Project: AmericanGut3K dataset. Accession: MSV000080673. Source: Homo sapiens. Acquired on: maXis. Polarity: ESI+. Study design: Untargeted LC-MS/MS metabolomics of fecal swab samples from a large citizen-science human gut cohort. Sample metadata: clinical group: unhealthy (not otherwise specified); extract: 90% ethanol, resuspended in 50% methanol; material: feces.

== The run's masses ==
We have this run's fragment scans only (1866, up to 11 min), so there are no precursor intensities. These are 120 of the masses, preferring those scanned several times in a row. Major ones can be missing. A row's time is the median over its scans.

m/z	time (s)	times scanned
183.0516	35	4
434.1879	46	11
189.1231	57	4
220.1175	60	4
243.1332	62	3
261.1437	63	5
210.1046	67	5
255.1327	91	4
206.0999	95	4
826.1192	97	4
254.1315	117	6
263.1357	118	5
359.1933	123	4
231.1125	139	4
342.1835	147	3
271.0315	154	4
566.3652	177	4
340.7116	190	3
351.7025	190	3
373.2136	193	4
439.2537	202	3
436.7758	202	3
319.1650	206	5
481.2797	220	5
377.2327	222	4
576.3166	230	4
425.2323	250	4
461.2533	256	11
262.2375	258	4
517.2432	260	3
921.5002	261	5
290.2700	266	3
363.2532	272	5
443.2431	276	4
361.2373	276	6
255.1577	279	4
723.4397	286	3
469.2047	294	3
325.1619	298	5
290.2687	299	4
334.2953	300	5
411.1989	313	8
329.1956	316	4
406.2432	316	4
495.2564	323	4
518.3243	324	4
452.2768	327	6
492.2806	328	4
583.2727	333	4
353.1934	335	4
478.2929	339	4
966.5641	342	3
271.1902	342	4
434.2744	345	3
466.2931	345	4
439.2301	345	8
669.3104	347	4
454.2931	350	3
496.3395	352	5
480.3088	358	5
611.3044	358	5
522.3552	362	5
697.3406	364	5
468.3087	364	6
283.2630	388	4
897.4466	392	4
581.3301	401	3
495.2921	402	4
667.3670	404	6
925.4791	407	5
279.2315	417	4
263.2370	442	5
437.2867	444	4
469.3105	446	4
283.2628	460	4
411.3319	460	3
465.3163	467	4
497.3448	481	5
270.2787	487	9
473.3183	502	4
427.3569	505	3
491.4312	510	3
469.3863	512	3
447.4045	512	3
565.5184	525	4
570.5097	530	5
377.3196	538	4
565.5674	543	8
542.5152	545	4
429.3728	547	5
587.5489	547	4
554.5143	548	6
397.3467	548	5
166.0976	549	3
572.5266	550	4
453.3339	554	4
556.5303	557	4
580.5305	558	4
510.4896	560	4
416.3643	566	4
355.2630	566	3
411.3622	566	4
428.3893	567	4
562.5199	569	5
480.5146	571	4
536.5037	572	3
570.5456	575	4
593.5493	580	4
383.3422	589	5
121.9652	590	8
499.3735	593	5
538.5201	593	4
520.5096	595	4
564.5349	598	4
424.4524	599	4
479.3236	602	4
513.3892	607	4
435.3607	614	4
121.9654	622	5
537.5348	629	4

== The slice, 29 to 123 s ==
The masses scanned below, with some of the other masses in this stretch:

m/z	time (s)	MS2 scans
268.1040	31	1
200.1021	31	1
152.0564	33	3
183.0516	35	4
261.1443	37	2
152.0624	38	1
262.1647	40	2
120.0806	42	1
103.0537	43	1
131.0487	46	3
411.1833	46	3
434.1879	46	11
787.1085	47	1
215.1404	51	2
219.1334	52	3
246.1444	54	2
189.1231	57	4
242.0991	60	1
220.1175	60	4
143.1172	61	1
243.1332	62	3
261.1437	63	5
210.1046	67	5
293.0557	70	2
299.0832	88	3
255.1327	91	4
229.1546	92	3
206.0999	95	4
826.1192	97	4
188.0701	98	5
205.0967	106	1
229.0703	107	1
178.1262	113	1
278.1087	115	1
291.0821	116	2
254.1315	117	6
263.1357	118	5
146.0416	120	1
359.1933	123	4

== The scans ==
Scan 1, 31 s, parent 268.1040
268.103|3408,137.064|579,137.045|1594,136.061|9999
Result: C10H13N5O4, seen as [M+H]+; assigned to Adenosine, Nc1ncnc2c1ncn2C1OC(CO)C(O)C1O. (p = 0.92).
Fragment ions: 136.061 C5H6N5+ protonated adenine; 137.045 C5H5N4O+; 268.103 C10H14N5O4+ (precursor)
Chance of each structure for C10H13N5O4 [M+H]+: 92% Adenosine, Nc1ncnc2c1ncn2C1OC(CO)C(O)C1O; 8% other

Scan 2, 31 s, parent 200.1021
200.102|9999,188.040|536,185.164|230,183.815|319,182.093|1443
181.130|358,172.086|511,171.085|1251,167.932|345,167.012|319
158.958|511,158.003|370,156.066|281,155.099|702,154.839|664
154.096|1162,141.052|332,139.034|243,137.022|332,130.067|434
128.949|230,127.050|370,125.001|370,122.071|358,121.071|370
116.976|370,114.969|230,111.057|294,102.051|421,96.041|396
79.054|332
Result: Ion formula probably C8H14N3O3+. This spectrum alone may not be enough to confirm it.

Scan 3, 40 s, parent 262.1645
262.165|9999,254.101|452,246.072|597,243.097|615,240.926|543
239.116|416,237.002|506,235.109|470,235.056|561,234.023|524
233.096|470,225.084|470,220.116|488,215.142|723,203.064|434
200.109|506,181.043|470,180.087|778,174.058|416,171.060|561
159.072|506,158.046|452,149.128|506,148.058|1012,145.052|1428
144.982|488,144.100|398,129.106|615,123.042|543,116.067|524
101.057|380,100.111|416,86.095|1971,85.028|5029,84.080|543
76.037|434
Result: Ion formula probably C12H24NO5+.

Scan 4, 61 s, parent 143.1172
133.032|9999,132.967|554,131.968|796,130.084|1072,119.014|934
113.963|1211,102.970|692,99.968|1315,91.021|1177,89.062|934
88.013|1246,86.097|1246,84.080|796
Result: Ion formula probably C7H15N2O+. May be an in-source fragment. Some main peaks are unassigned, so the spectrum may be mixed.

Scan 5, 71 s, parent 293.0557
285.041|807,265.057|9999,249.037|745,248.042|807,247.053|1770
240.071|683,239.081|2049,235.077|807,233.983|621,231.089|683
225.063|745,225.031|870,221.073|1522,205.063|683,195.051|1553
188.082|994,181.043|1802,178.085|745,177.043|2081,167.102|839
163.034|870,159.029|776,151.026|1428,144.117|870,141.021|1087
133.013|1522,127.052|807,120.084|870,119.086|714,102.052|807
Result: Ion formula probably C16H9N2O4+. This scan alone may not settle the call.

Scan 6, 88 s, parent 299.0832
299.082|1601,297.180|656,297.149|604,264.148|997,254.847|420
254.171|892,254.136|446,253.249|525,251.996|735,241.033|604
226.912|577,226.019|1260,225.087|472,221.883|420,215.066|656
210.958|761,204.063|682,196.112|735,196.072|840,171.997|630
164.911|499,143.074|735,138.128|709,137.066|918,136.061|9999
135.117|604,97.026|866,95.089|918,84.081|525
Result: Fragments with one fitting formula: 84.081 C5H10N+.

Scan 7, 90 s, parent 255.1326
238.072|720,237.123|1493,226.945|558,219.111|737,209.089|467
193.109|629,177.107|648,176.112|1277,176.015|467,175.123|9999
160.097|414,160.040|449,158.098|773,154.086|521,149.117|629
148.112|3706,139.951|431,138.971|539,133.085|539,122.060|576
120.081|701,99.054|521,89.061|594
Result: [M+H]+ of C12H18N2O4; a weak lead is pyrraline, NC(CCCCn1c(C=O)ccc1CO)C(=O)O or something close to it. (p = 0.60).
Fragment ions: 99.054 C4H7N2O+; 120.081 C8H10N+; 122.060 C7H8NO+; 133.085 C6H13O3+; 148.112 C10H14N+; 154.086 C8H12NO2+; 160.097 C7H14NO3+; 175.123 C11H15N2+; 237.123 C12H17N2O3+
Chance of each structure for C12H18N2O4 [M+H]+: 45% pyrraline, NC(CCCCn1c(C=O)ccc1CO)C(=O)O; 3% NCCCCC(C(=O)O)n1c(C=O)ccc1CO (in silico); 52% other

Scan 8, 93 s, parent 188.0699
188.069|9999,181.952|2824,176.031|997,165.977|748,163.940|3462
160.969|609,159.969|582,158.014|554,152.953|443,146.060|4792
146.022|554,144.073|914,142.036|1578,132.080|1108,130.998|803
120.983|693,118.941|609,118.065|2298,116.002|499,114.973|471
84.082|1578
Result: Ion formula probably C11H10NO2+.

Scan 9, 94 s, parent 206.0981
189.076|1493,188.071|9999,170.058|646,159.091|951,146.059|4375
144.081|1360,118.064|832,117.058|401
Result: Fragments with one fitting formula: 144.081 C10H10N+, 118.064 C8H8N+.

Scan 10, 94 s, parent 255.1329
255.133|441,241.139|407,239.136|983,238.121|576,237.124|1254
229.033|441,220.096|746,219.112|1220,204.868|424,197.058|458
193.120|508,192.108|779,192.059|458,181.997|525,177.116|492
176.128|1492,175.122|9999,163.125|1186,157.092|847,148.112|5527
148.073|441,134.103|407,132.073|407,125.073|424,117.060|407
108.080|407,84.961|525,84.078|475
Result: [M+H]+ of C12H18N2O4; a weak lead is pyrraline, NC(CCCCn1c(C=O)ccc1CO)C(=O)O or something close to it. (p = 0.62).
Fragment ions: 108.080 C7H10N+; 148.112 C10H14N+; 175.122 C11H15N2+; 219.112 C12H15N2O2+; 220.096 C12H14NO3+; 237.124 C12H17N2O3+; 255.133 C12H19N2O4+ (precursor)
Chance of each structure for C12H18N2O4 [M+H]+: 46% pyrraline, NC(CCCCn1c(C=O)ccc1CO)C(=O)O; 3% NCCCCC(C(=O)O)n1c(C=O)ccc1CO (in silico); 51% other

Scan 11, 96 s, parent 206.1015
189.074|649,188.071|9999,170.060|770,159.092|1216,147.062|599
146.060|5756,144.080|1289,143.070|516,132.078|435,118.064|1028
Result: [M+H]+ of C11H12N2O2; best candidate, uncertain: Tryptophan, NC(Cc1c[nH]c2ccccc12)C(=O)O. What was isolated is the M+1 isotope of that ion. (p = 0.68)

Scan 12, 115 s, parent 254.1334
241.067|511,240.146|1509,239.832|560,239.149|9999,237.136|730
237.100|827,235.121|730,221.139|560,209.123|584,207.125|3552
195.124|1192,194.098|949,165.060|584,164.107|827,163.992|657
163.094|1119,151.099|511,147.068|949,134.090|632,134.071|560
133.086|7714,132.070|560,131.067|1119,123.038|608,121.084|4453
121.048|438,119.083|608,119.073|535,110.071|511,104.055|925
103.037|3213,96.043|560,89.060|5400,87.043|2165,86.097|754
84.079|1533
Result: Fragments with one fitting formula: 164.107 C10H14NO+, 134.071 C7H8N3+, 89.060 C4H9O2+, 87.043 C4H7O2+, 86.097 C5H12N+. Possible markers: 89.060 (polyethylene glycol unit).

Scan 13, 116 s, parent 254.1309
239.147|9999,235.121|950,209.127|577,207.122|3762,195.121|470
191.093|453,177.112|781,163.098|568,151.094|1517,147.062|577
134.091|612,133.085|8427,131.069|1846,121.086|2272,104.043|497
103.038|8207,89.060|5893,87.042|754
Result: Unknown.

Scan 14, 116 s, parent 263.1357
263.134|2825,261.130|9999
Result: Ion formula probably C12H20N2NaO3+. This ion alone may not settle the call.

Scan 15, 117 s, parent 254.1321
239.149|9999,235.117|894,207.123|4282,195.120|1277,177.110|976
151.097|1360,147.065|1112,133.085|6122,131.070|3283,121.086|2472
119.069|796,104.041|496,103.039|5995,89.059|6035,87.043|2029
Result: Fragments with one fitting formula: 89.059 C4H9O2+, 87.043 C4H7O2+. Possible markers: 89.059 (polyethylene glycol unit).

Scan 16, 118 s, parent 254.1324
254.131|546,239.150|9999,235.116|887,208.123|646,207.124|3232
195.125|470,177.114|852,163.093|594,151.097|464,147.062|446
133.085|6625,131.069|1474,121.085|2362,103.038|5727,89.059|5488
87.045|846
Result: Fragments with one fitting formula: 103.038 C4H7O3+, 89.059 C4H9O2+. Possible markers: 89.059 (polyethylene glycol unit).

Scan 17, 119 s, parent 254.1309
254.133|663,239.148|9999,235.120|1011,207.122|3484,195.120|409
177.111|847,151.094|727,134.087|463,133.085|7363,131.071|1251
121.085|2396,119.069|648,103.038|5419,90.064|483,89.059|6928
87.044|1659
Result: No annotation.

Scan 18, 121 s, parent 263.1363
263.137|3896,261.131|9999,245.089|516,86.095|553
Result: Ion formula probably C12H20N2NaO3+. This ion alone may not settle the call.

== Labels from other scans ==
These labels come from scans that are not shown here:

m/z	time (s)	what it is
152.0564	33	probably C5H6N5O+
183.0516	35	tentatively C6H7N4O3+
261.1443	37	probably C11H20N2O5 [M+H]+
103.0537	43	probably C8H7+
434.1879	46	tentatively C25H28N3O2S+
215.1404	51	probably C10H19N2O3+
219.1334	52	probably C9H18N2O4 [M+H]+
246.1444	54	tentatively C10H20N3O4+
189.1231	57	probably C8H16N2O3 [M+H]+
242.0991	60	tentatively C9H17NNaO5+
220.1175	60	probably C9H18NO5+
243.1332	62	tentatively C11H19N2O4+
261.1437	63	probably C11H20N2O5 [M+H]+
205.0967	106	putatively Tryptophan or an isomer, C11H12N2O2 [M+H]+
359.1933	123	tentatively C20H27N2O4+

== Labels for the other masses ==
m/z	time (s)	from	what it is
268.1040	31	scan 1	Adenosine, C10H13N5O4 [M+H]+
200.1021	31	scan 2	tentatively C8H14N3O3+
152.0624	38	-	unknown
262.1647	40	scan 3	tentatively C12H24NO5+
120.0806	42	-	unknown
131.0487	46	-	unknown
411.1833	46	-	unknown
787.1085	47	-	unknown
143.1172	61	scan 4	tentatively C7H15N2O+ (the spectrum may be mixed)
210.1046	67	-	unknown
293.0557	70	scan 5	tentatively C16H9N2O4+
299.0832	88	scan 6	unknown
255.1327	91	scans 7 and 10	tentatively pyrraline or an isomer, C12H18N2O4 [M+H]+
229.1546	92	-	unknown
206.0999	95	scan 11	perhaps an isotope peak of C11H13N2O2+
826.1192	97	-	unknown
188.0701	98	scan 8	tentatively C11H10NO2+
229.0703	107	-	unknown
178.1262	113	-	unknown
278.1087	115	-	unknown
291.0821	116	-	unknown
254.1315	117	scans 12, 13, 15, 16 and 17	unknown
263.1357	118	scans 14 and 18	tentatively C12H20N2NaO3+
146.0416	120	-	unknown